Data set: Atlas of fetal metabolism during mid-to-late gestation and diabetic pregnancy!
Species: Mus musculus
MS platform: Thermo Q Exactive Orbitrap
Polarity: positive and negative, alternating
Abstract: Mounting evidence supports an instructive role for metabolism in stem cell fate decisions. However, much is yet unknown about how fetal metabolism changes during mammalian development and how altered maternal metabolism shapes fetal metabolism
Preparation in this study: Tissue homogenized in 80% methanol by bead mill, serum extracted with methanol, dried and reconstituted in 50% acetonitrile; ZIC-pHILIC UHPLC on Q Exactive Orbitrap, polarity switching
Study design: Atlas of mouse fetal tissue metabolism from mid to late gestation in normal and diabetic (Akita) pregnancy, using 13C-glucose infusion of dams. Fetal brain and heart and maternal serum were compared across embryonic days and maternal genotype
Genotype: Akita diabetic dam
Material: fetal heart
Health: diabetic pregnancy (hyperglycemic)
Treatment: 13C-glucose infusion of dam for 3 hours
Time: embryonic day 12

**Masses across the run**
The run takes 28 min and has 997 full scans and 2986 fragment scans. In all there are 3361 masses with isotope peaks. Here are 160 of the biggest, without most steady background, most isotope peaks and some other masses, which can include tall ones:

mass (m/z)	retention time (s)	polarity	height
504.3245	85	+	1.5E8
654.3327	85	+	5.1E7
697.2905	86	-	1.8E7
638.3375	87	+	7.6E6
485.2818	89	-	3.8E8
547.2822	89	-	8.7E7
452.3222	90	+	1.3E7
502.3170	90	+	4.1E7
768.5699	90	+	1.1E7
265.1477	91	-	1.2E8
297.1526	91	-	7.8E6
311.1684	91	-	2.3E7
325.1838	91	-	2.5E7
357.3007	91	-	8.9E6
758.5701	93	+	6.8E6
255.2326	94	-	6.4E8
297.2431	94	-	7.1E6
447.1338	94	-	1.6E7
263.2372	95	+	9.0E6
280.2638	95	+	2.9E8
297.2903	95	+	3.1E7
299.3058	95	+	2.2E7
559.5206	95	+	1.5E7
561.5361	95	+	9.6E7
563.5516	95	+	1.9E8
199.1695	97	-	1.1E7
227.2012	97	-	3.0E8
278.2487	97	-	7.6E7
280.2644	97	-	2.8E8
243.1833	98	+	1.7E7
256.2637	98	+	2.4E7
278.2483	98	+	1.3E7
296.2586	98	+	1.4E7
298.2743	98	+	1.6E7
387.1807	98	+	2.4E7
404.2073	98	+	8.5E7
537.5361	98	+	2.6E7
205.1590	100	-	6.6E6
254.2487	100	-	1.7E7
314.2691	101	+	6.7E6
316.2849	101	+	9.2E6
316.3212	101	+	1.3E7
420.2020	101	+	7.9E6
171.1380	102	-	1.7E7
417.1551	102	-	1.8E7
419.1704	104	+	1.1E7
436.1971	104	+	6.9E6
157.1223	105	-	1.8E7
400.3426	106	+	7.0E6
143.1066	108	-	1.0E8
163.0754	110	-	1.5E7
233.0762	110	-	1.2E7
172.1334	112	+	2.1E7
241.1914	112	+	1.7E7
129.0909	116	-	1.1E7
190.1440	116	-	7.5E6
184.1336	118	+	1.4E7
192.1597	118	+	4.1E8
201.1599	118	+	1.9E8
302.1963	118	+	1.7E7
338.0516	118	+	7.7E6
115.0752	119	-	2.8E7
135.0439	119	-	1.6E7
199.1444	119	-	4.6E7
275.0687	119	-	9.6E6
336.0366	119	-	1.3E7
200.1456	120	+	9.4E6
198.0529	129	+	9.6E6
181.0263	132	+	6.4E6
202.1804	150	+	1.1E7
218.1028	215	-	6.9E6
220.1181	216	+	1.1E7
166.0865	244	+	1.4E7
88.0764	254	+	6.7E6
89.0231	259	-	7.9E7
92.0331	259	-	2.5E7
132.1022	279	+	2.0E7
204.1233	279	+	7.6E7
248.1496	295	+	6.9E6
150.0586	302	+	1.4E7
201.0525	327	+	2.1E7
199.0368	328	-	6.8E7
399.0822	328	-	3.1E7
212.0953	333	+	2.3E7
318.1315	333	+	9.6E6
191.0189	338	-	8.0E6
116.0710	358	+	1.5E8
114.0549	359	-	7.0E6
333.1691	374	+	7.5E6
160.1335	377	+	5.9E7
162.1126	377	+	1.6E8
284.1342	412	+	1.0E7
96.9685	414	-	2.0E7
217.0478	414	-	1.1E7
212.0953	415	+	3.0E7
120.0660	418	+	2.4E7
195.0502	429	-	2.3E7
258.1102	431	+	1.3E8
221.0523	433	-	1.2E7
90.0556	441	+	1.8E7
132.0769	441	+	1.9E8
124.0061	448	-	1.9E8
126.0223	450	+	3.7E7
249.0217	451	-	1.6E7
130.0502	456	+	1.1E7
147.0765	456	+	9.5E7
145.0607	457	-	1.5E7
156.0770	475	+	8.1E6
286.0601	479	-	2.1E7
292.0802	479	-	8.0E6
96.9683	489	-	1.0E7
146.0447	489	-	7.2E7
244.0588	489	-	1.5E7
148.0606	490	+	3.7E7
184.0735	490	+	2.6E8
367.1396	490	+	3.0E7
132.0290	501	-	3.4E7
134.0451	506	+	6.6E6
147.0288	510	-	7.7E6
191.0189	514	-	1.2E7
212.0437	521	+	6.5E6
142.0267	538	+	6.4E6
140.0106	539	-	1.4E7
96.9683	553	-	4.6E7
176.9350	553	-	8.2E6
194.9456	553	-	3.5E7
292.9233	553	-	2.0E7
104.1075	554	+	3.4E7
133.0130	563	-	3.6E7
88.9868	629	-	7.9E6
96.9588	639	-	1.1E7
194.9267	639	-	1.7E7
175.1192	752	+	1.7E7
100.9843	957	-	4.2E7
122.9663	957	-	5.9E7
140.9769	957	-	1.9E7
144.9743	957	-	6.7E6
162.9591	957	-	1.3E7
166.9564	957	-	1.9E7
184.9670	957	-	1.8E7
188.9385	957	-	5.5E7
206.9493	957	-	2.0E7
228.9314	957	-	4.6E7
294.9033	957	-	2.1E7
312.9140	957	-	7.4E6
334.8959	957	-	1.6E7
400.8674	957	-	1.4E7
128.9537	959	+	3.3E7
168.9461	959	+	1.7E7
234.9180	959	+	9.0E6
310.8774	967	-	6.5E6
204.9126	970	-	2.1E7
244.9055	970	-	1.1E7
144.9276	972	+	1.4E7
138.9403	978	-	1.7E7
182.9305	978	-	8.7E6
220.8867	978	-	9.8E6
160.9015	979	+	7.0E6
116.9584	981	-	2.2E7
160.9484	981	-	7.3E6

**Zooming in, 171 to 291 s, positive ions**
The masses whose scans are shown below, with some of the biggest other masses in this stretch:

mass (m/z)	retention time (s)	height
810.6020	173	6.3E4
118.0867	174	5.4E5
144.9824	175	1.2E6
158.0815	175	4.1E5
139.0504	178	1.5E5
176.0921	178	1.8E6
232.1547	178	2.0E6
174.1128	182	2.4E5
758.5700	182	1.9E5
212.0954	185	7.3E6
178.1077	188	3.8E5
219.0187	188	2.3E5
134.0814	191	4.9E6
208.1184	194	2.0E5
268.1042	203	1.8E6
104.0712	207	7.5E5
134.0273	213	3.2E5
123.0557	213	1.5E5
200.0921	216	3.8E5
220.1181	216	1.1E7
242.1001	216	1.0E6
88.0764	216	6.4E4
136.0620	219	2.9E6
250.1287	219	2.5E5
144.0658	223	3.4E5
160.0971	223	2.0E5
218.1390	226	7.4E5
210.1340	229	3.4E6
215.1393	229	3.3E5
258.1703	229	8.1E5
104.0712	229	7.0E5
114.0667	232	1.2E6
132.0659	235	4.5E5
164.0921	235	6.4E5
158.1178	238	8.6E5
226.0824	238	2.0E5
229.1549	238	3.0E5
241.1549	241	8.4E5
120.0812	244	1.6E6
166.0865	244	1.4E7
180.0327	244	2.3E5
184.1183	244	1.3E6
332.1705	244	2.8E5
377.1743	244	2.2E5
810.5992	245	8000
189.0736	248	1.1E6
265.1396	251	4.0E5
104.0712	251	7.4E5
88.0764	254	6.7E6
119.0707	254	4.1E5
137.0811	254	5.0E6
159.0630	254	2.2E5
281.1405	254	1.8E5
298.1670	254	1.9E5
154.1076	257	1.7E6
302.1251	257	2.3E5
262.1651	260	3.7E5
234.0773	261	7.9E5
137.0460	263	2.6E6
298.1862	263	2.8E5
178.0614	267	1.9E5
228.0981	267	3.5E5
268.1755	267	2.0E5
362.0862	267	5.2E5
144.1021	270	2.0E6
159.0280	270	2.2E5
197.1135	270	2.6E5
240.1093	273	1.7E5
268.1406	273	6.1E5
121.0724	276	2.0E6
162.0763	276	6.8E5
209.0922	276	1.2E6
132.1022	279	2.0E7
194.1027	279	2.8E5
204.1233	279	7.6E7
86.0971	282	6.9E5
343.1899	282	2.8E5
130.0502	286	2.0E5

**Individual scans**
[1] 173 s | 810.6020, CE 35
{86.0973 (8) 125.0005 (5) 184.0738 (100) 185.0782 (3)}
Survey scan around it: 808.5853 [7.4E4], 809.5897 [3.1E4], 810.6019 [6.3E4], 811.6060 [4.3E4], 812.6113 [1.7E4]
phosphatidylcholine; PC 38:4; C46H84NO8P; [M+H]+.
Peak assignments:
- 86.0973: C5H12N+
- 125.0005: C2H6O4P+
- 184.0738: C5H15NO4P+

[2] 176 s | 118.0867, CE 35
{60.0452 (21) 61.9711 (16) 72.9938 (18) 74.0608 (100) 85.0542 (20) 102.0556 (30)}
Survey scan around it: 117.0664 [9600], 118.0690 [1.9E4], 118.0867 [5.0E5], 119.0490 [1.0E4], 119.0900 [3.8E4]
Composition C5H12NO2+; not identified further.
Peak assignments:
- 60.0452: C2H6NO+ (C3H6O lost)
- 74.0608: C3H8NO+ (C2H4O lost)
- 102.0556: C4H8NO2+ (CH4 lost)

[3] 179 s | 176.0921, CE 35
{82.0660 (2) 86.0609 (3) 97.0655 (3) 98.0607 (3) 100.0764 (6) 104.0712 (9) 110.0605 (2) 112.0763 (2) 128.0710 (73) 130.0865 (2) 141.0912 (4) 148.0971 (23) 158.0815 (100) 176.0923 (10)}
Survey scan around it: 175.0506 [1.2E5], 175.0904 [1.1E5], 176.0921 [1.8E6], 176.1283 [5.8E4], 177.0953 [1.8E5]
Ion C7H14NO4+, likely [M+H]+ of C7H13NO4; structure open.
Chance of each structure for C7H13NO4 [M+H]+:
- O=C1OCCC1NC(CO)CO (in silico): 9%
- 4-(2,3-dihydroxypropyl)morpholin-3-one, O=C1COCCN1CC(O)CO: 4%
- O=CCCN(C=O)C(CO)CO (in silico): 3%
- other: 84%
Peak assignments:
- 100.0764: C5H10NO+ (C2H4O3 lost)
- 104.0712: C4H10NO2+ (C3H4O2 lost)
- 128.0710: C6H10NO2+ (CH4O2 lost)
- 148.0971: C6H14NO3+ (CO lost)
- 158.0815: C7H12NO3+ (H2O lost)
- 176.0923: C7H14NO4+ (precursor)

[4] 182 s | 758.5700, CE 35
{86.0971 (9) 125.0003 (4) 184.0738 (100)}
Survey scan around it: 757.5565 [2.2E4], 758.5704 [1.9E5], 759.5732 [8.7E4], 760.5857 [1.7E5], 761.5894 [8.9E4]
Lipid: PC 34:2 (C42H80NO8P, [M+H]+).
Peak assignments:
- 86.0971: C5H12N+
- 184.0738: C5H15NO4P+

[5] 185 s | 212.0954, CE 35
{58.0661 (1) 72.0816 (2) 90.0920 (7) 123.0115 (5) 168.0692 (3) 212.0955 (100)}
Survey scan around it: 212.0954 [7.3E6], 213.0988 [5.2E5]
Composition C7H18NO4S+; not identified further. Likely class: Organic sulfonic acids and derivatives.
Peak assignments:
- 58.0661: C3H8N+ (C4H10O4S lost)
- 72.0816: C4H10N+ (C3H8O4S lost)
- 90.0920: C4H12NO+ (C3H6O3S lost)
- 123.0115: C3H7O3S+ (C4H11NO lost)
- 168.0692: C5H14NO3S+ (C2H4O lost)
- 212.0955: C7H18NO4S+ (precursor)

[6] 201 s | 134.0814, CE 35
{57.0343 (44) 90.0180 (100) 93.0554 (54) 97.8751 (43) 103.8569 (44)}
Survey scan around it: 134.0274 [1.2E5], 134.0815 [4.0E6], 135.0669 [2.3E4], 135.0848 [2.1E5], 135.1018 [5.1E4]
Composition C5H12NO3+; not identified further.
Peak assignments:
- 57.0343: C3H5O+ (C2H7NO2 lost)
- 90.0180: C2H4NO3+ (C3H8 lost)
- 93.0554: C3H9O3+ (C2H3N lost)

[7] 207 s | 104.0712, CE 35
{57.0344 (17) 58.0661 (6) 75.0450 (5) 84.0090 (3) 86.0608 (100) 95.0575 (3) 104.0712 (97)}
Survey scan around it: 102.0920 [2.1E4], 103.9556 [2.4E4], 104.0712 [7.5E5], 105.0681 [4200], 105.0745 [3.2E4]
[M+H]+ of C4H9NO2; a weak lead is 3-aminoisobutanoic acid, CC(CN)C(=O)O or something close to it.
Chance of each structure for C4H9NO2 [M+H]+:
- 3-aminoisobutanoic acid, CC(CN)C(=O)O: 40%
- other: 60%
Peak assignments:
- 57.0344: C3H5O+ (CH5NO lost)
- 58.0661: C3H8N+ (CH2O2 lost)
- 75.0450: C3H7O2+ (CH3N lost)
- 86.0608: C4H8NO+ (H2O lost)
- 104.0712: C4H10NO2+ (precursor)

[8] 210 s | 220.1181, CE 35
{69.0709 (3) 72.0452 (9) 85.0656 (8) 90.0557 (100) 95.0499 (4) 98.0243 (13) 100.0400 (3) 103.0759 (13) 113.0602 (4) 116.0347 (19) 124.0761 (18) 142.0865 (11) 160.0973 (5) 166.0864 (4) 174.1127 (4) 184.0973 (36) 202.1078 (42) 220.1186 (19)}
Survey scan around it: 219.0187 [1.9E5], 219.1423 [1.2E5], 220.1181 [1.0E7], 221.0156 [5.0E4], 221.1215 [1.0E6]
Neutral formula C9H17NO5 ([M+H]+); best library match pantothenic acid, SMILES CC(C)(CO)C(O)C(=O)NCCC(=O)O. Compound class: Organic oxygen compounds > Organooxygen compounds.
Peak assignments:
- 69.0709: C5H9+ (C4H9NO5 lost)
- 72.0452: C3H6NO+ (C6H12O4 lost)
- 85.0656: C5H9O+ (C4H9NO4 lost)
- 90.0557: C3H8NO2+ (C6H10O3 lost)
- 95.0499: C6H7O+
- 98.0243: C4H4NO2+
- 100.0400: C4H6NO2+ (C5H12O3 lost)
- 103.0759: C5H11O2+ from *C(O)C(C)(C)CO
- 113.0602: C6H9O2+ (C3H9NO3 lost)
- 116.0347: C4H6NO3+ from *C(=O)NCCC(=O)O
- 124.0761: C7H10NO+
- 142.0865: C7H12NO2+ (C2H6O3 lost)
- 160.0973: C7H14NO3+ from *CNC(=O)C(O)C(C)(C)CO
- 166.0864: C9H12NO2+ (3 H2O lost)
- 174.1127: C8H16NO3+ (CH2O2 lost)
- 184.0973: C9H14NO3+ (2 H2O lost)
- 202.1078: C9H16NO4+ (H2O lost)
- 220.1186: C9H18NO5+ (precursor)

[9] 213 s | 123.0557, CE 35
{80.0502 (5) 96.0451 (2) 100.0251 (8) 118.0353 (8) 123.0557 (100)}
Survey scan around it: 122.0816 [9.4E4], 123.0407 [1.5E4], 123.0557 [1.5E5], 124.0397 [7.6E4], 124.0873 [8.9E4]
Ion formula probably C6H7N2O+.

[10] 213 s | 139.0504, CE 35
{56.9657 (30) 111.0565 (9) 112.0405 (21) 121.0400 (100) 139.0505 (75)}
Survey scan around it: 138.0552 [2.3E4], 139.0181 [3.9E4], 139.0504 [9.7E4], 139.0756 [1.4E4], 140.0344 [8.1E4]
Ion C6H7N2O2+, likely [M+H]+ of C6H6N2O2; structure open.
Chance of each structure for C6H6N2O2 [M+H]+:
- 2-aminonicotinic acid, Nc1ncccc1C(=O)O: 25%
- 5H-1,3-diazepine-6-carboxylic acid, O=C(O)C1=CN=CN=CC1: 5%
- other: 70%
Peak assignments:
- 111.0565: C5H7N2O+ (CO lost)
- 112.0405: C5H6NO2+ (HCN lost)
- 121.0400: C6H5N2O+ (H2O lost)
- 139.0505: C6H7N2O2+ (precursor)

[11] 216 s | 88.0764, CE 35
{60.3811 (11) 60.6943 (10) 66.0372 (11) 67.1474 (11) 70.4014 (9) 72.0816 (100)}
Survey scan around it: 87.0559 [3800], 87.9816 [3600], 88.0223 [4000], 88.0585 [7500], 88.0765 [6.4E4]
Ion formula probably C4H10NO+.

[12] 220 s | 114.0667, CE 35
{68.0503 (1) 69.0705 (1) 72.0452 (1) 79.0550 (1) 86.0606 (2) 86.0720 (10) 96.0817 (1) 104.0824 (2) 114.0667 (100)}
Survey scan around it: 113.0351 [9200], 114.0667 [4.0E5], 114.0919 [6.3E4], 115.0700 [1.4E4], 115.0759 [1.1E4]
[M+H]+ of C4H7N3O; a weak lead is Creatinine, CN1CC(=O)NC1=N or something close to it. Likely class: Carboxylic acids and derivatives.
Chance of each structure:
- Creatinine, CN1CC(=O)NC1=N as [M+H]+: 26%
- Creatine, CN(CC(=O)O)C(=N)N as [M+H-H2O]+: 7%
- other: 67%
Peak assignments:
- 72.0452: C3H6NO+ (CH2N2 lost)
- 86.0720: C3H8N3+ (CO lost)
- 114.0667: C4H8N3O+ (precursor)

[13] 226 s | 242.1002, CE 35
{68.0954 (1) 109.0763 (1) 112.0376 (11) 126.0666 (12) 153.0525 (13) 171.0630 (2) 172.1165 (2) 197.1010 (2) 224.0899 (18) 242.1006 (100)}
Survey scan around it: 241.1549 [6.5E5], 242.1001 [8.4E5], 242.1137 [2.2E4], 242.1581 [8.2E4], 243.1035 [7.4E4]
This mass peaks at the same time as that of scan 8, and together they fit one molecule, C9H17NO5, as [M+H]+ there and [M+Na]+ here. [M+Na]+ of C9H17NO5; best candidate, uncertain: pantothenic acid, CC(C)(CO)C(O)C(=O)NCCC(=O)O.
Chance of each structure for C9H17NO5 [M+Na]+:
- pantothenic acid, CC(C)(CO)C(O)C(=O)NCCC(=O)O: 60%
- CC(C)(CO)C(O)C(=O)OCCC(N)=O: 7%
- 3-[(2,4-dihydroxy-4-methylpentanoyl)amino]propanoic acid, CC(C)(O)CC(O)C(=O)NCCC(=O)O: 5%
- 2-[(2,4-dihydroxy-3,3-dimethylbutanoyl)amino]propanoic acid, CC(NC(=O)C(O)C(C)(C)CO)C(=O)O: 3%
- other: 25%
Peak assignments:
- 112.0376: C3H7NNaO2+ (C6H10O3 lost)
- 153.0525: C6H10NaO3+ (C3H7NO2 lost)
- 171.0630: C6H12NaO4+ (C3H5NO lost)
- 224.0899: C9H15NNaO4+ (H2O lost)
- 242.1006: C9H17NNaO5+ (precursor)

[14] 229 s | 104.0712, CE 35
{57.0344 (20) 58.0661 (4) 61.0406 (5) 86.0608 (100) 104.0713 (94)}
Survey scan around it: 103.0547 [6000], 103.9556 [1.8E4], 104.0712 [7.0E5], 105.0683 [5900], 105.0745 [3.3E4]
[M+H]+ of C4H9NO2; a weak lead is 3-aminoisobutanoic acid, CC(CN)C(=O)O or something close to it.
Chance of each structure for C4H9NO2 [M+H]+:
- 3-aminoisobutanoic acid, CC(CN)C(=O)O: 40%
- other: 60%
Peak assignments:
- 57.0344: C3H5O+ (CH5NO lost)
- 86.0608: C4H8NO+ (H2O lost)
- 104.0713: C4H10NO2+ (precursor)

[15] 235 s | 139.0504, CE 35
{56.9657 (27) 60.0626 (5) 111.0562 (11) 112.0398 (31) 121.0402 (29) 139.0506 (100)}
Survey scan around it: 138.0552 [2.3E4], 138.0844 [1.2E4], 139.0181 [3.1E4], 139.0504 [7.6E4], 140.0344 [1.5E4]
Ion C6H7N2O2+, likely [M+H]+ of C6H6N2O2; structure open.
Chance of each structure for C6H6N2O2 [M+H]+:
- 2-aminonicotinic acid, Nc1ncccc1C(=O)O: 25%
- 5H-1,3-diazepine-6-carboxylic acid, O=C(O)C1=CN=CN=CC1: 5%
- other: 70%
Peak assignments:
- 111.0562: C5H7N2O+ (CO lost)
- 112.0398: C5H6NO2+ (HCN lost)
- 121.0402: C6H5N2O+ (H2O lost)
- 139.0506: C6H7N2O2+ (precursor)

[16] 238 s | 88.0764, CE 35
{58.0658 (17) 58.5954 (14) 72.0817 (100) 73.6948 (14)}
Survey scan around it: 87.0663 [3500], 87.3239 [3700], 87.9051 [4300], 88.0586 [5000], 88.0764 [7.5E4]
Composition C4H10NO+; not identified further. A better scan would help confirm this.

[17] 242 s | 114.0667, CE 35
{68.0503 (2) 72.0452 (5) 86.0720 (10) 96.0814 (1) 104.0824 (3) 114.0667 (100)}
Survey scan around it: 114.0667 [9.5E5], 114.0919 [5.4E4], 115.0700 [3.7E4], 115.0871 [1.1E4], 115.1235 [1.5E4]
Composition C4H8N3O+; not identified further.
Chance of each structure:
- Creatinine, Cn1cc(O)nc1N as [M+H]+: 14%
- Creatine, CN(CC(=O)O)C(=N)N as [M+H-H2O]+: 12%
- other: 74%
Peak assignments:
- 72.0452: C3H6NO+ (CH2N2 lost)
- 86.0720: C3H8N3+ (CO lost)
- 114.0667: C4H8N3O+ (precursor)

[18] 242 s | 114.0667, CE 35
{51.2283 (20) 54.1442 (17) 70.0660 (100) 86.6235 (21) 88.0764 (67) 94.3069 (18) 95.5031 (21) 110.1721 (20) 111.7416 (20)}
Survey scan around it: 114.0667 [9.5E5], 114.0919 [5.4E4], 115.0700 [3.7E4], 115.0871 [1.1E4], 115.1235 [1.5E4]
Ion C4H8N3O+, likely [M+H]+ of C4H7N3O; structure open. Some main peaks are unassigned, so the spectrum may be mixed.

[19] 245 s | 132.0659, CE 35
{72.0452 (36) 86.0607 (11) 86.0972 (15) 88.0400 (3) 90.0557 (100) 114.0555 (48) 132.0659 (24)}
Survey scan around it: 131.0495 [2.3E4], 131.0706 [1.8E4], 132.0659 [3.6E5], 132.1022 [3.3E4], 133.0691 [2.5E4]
Ion C5H10NO3+, likely [M+H]+ of C5H9NO3; structure open. Likely class: Carboxylic acids and derivatives.
Chance of each structure for C5H9NO3 [M+H]+:
- N-Acetyl-beta-alanine, CC(=O)NCCC(=O)O: 43%
- N-acetylalanine, CC(=O)NC(C)C(=O)O: 14%
- other: 43%
Peak assignments:
- 72.0452: C3H6NO+ (C2H4O2 lost)
- 86.0607: C4H8NO+ (CH2O2 lost)
- 90.0557: C3H8NO2+ (C2H2O lost)
- 114.0555: C5H8NO2+ (H2O lost)
- 132.0659: C5H10NO3+ (precursor)

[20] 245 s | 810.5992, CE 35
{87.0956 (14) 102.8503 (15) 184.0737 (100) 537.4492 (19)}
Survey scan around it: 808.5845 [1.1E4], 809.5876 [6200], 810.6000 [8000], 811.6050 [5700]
Ion C46H85NO8P+, likely [M+H]+ of C46H84NO8P; structure open. Likely class: Glycerophospholipids.
Peak assignments:
- 184.0737: C5H15NO4P+

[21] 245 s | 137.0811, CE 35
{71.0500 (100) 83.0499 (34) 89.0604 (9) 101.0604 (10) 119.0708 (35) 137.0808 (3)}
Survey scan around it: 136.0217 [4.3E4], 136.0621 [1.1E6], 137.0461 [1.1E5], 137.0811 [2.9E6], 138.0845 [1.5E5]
[M+H]+ of C5H12O4, probably Pentaerythritol, OCC(CO)(CO)CO. Likely class: Organooxygen compounds.
Chance of each structure for C5H12O4 [M+H]+:
- Pentaerythritol, OCC(CO)(CO)CO: 73%
- 2-Methylerythritol, CC(O)(CO)C(O)CO: 4%
- other: 23%
Peak assignments:
- 71.0500: C4H7O+
- 83.0499: C5H7O+ (3 H2O lost)
- 89.0604: C4H9O2+ (CH4O2 lost)
- 101.0604: C5H9O2+ (2 H2O lost)
- 119.0708: C5H11O3+ (H2O lost)
- 137.0808: C5H13O4+ (precursor)

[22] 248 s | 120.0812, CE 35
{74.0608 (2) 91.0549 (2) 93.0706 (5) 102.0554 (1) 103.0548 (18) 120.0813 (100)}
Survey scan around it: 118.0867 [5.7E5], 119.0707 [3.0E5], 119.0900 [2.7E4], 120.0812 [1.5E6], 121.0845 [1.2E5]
Composition C8H10N+; not identified further.
Peak assignments:
- 91.0549: C7H7+ (CH3N lost)
- 93.0706: C7H9+ (HCN lost)
- 103.0548: C8H7+ (NH3 lost)
- 120.0813: C8H10N+ (precursor)

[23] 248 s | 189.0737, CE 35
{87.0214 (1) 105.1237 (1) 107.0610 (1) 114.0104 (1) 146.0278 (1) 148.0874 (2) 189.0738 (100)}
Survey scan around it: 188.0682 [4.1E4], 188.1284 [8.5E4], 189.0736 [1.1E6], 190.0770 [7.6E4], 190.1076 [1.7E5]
Composition C6H14NaO5+; not identified further. This ion alone may not settle the call.

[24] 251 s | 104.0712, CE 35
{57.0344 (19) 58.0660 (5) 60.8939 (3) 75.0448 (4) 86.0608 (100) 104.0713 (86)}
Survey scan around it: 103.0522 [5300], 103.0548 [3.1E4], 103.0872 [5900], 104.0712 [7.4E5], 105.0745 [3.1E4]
[M+H]+ of C4H9NO2; a weak lead is 3-aminoisobutanoic acid, CC(CN)C(=O)O or something close to it.
Chance of each structure for C4H9NO2 [M+H]+:
- 3-aminoisobutanoic acid, CC(CN)C(=O)O: 40%
- other: 60%
Peak assignments:
- 57.0344: C3H5O+ (CH5NO lost)
- 58.0660: C3H8N+ (CH2O2 lost)
- 75.0448: C3H7O2+ (CH3N lost)
- 86.0608: C4H8NO+ (H2O lost)
- 104.0713: C4H10NO2+ (precursor)

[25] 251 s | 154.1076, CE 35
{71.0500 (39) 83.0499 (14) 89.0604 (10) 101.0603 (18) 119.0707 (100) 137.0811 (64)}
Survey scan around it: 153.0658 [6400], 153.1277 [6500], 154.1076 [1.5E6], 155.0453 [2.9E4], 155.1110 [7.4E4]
Comes out with scan 21, and the two masses fit one molecule, C5H12O4, as [M+H]+ there and [M+NH4]+ here. [M+NH4]+ of C5H12O4, probably Pentaerythritol, OCC(CO)(CO)CO. Likely class: Organooxygen compounds.
Chance of each structure for C5H12O4 [M+NH4]+:
- Pentaerythritol, OCC(CO)(CO)CO: 74%
- 2-Methylerythritol, CC(O)(CO)C(O)CO: 3%
- other: 23%
Peak assignments:
- 71.0500: C4H7O+
- 83.0499: C5H7O+
- 89.0604: C4H9O2+
- 101.0603: C5H9O2+ (2 H2O + NH3 lost)
- 119.0707: C5H11O3+ (H2O + NH3 lost)
- 137.0811: C5H13O4+ (NH3 lost)

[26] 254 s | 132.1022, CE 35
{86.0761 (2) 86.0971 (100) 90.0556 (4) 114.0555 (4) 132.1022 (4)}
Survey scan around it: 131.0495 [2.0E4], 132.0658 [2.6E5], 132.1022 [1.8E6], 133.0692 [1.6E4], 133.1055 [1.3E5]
Ion C6H14NO2+, likely [M+H]+ of C6H13NO2; structure open. Likely class: Carboxylic acids and derivatives.
Chance of each structure for C6H13NO2 [M+H]+:
- Isoleucine, CCC(C)C(N)C(=O)O: 18%
- Leucine, CC(C)CC(N)C(=O)O: 6%
- 2-(propylamino)propanoic acid, CCCNC(C)C(=O)O: 3%
- other: 73%
Peak assignments:
- 86.0971: C5H12N+ (CH2O2 lost)
- 90.0556: C3H8NO2+ (C3H6 lost)
- 132.1022: C6H14NO2+ (precursor)

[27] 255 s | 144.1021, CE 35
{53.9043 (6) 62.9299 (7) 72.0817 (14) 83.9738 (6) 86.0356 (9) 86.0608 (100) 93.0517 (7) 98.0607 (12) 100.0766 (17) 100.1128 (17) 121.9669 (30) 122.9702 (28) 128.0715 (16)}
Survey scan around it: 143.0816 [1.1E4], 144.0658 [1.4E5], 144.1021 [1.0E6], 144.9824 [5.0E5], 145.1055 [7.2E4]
Composition C7H14NO2+; not identified further.
Peak assignments:
- 72.0817: C4H10N+ (C3H4O2 lost)
- 86.0608: C4H8NO+ (C3H6O lost)
- 98.0607: C5H8NO+ (C2H6O lost)
- 100.0766: C5H10NO+ (C2H4O lost)
- 100.1128: C6H14N+ (CO2 lost)
- 128.0715: C6H10NO2+ (CH4 lost)

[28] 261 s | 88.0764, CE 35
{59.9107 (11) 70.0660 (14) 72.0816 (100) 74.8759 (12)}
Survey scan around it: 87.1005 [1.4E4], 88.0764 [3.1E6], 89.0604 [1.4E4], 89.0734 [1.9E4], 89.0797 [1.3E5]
Ion C4H10NO+, likely [M+H]+ of C4H9NO; structure open.

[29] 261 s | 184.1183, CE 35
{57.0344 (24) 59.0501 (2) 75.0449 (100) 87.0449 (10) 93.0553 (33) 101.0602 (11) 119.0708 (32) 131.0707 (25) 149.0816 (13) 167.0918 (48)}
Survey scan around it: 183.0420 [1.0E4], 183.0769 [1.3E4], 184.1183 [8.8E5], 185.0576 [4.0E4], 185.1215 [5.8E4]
Ion C6H18NO5+, likely [M+NH4]+ of C6H14O5; structure open. Likely class: Glycerolipids.
Chance of each structure for C6H14O5 [M+NH4]+:
- Diglycerol, OCC(O)COCC(O)CO: 48%
- other: 52%
Peak assignments:
- 57.0344: C3H5O+
- 75.0449: C3H7O2+
- 87.0449: C4H7O2+
- 93.0553: C3H9O3+ (C3H9NO2 lost)
- 101.0602: C5H9O2+
- 119.0708: C5H11O3+
- 131.0707: C6H11O3+ (2 H2O + NH3 lost)
- 149.0816: C6H13O4+ (H2O + NH3 lost)
- 167.0918: C6H15O5+ (NH3 lost)

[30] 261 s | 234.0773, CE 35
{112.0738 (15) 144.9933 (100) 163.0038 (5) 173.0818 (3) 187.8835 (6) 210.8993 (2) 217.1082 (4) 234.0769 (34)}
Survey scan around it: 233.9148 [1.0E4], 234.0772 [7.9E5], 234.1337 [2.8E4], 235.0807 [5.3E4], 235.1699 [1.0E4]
Ion C7H17NNaO4S+, likely [M+Na]+ of C7H17NO4S; structure open. Likely class: Organic sulfonic acids and derivatives.
Chance of each structure for C7H17NO4S [M+Na]+:
- C[N+](C)(CCO)CCCS(=O)(=O)[O-]: 33%
- other: 67%
Peak assignments:
- 112.0738: C4H11NNaO+ (C3H6O3S lost)
- 144.9933: C3H6NaO3S+ (C4H11NO lost)
- 163.0038: C3H8NaO4S+ (C4H9N lost)
- 234.0769: C7H17NNaO4S+ (precursor)

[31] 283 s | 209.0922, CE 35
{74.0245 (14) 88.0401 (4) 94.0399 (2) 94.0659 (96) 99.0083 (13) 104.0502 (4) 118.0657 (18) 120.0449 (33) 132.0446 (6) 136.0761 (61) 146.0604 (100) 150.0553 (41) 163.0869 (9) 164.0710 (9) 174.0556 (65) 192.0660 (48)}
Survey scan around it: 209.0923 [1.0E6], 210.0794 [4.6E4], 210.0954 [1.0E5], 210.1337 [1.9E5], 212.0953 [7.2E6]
Level 2: Kynurenine | C10H12N2O3 | [M+H]+ | Nc1ccccc1C(=O)CC(N)C(=O)O. Compound class: Organooxygen compounds.
Peak assignments:
- 74.0245: C2H4NO2+ (C8H9NO lost)
- 88.0401: C3H6NO2+ (C7H7NO lost)
- 94.0659: C6H8N+ from *c1ccccc1N
- 99.0083: C4H3O3+ (C6H10N2 lost)
- 104.0502: C7H6N+ (C3H7NO3 lost)
- 118.0657: C8H8N+ (C2H5NO3 lost)
- 120.0449: C7H6NO+ from *C(=O)c1ccccc1N
- 132.0446: C8H6NO+ (C2H7NO2 lost)
- 136.0761: C8H10NO+ from *CC(=O)c1ccccc1N
- 146.0604: C9H8NO+ (CH5NO2 lost)
- 150.0553: C8H8NO2+ (C2H5NO lost)
- 163.0869: C9H11N2O+ (CH2O2 lost)
- 164.0710: C9H10NO2+ (CH3NO lost)
- 174.0556: C10H8NO2+ (H2O + NH3 lost)
- 192.0660: C10H10NO3+ (NH3 lost)

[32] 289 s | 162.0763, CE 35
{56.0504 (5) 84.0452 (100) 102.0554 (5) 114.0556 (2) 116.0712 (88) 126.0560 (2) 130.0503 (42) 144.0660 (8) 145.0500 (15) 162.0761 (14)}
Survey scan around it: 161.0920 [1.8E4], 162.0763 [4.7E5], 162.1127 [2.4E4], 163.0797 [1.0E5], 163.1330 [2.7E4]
C6H11NO4, seen as [M+H]+. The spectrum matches Glutamic acid gamma methyl ester, COC(=O)CCC(N)C(=O)O (MSI level 2).
Peak assignments:
- 56.0504: C3H6N+ (C3H6O4 lost)
- 84.0452: C4H6NO+ (C2H6O3 lost)
- 102.0554: C4H8NO2+ from *CCC(N)C(=O)O
- 116.0712: C5H10NO2+ (CH2O2 lost)
- 130.0503: C5H8NO3+ (CH4O lost)
- 144.0660: C6H10NO3+ (H2O lost)
- 145.0500: C6H9O4+ (NH3 lost)
- 162.0761: C6H12NO4+ (precursor)

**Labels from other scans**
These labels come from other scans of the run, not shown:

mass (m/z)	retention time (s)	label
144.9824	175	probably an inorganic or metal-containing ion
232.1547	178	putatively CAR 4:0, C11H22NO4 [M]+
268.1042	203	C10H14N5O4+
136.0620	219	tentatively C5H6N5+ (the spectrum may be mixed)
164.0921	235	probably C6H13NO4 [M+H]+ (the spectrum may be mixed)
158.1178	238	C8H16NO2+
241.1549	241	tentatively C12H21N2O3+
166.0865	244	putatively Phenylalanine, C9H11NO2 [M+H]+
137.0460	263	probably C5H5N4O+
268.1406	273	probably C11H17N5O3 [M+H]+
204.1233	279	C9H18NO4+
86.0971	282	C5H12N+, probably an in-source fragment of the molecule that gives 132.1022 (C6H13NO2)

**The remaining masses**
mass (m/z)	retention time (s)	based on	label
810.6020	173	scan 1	PC 38:4, C46H84NO8P [M+H]+
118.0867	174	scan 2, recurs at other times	C5H12NO2+ (perhaps background, or a peak's tail)
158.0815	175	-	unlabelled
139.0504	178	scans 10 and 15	probably C6H6N2O2 [M+H]+
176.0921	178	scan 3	probably C7H13NO4 [M+H]+
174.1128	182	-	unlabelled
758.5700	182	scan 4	PC 34:2, C42H80NO8P [M+H]+
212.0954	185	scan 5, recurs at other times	C7H18NO4S+ (perhaps background, or a peak's tail)
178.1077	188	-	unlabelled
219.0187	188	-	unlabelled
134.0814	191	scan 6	C5H12NO3+
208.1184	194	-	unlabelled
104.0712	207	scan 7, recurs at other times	tentatively 3-aminoisobutanoic acid or an isomer, C4H9NO2 [M+H]+ (perhaps background, or a peak's tail)
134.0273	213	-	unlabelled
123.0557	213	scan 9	tentatively C6H7N2O+
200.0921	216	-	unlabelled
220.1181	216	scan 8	putatively pantothenic acid, C9H17NO5 [M+H]+
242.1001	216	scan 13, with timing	probably [M+Na]+ of the molecule that gives 220.1181 (putatively pantothenic acid)
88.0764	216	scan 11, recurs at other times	tentatively C4H10NO+ (perhaps background, or a peak's tail)
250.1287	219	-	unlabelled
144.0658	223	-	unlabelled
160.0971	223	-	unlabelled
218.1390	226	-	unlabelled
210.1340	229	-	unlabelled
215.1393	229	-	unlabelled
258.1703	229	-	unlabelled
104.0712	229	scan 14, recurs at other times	tentatively 3-aminoisobutanoic acid or an isomer, C4H9NO2 [M+H]+ (perhaps background, or a peak's tail)
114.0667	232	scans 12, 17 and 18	tentatively Creatinine or an isomer, C4H7N3O [M+H]+
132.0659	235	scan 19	probably C5H9NO3 [M+H]+
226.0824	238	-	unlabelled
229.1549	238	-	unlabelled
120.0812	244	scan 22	C8H10N+
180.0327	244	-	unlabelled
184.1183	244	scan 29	probably C6H14O5 [M+NH4]+
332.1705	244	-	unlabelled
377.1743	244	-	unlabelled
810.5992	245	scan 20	probably C46H84NO8P [M+H]+
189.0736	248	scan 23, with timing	probably [M+Na]+ of the molecule that gives 184.1183 (C6H14O5)
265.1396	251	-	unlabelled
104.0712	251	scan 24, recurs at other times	tentatively 3-aminoisobutanoic acid or an isomer, C4H9NO2 [M+H]+ (perhaps background, or a peak's tail)
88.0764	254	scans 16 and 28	probably C4H9NO [M+H]+
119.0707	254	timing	probably [M+H-H2O]+ of the molecule that gives 137.0811 (likely Pentaerythritol)
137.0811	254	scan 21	likely Pentaerythritol, C5H12O4 [M+H]+
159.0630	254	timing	probably [M+Na]+ of the molecule that gives 137.0811 (likely Pentaerythritol)
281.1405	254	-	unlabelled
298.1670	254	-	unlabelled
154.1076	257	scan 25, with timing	probably [M+NH4]+ of the molecule that gives 137.0811 (likely Pentaerythritol)
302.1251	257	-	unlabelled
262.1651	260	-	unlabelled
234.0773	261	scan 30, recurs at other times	probably C7H17NO4S [M+Na]+ (perhaps background, or a peak's tail)
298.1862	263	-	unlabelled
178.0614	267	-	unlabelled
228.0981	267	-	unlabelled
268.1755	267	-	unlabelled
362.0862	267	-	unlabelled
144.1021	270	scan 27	C7H14NO2+
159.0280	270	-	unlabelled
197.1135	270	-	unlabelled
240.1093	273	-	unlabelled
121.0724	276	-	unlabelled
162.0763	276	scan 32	putatively Glutamic acid gamma methyl ester, C6H11NO4 [M+H]+
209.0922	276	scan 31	putatively Kynurenine, C10H12N2O3 [M+H]+
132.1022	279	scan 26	probably C6H13NO2 [M+H]+
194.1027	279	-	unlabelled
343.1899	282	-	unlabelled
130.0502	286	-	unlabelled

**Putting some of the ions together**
- At 216 s, 2 masses probably come from one molecule, putatively pantothenic acid (C9H17NO5): 220.1181 [M+H]+ and 242.1001 [M+Na]+.
- At 244 s, 2 masses probably come from one molecule, C6H14O5: 184.1183 [M+NH4]+ and 189.0736 [M+Na]+.
- At 254 s, 4 masses probably come from one molecule, likely Pentaerythritol (C5H12O4): 137.0811 [M+H]+, 159.0630 [M+Na]+, 154.1076 [M+NH4]+ and 119.0707 [M+H-H2O]+.
- At 279 s, 2 masses probably come from one molecule, C6H13NO2: 132.1022 [M+H]+ and 86.0971 fragment.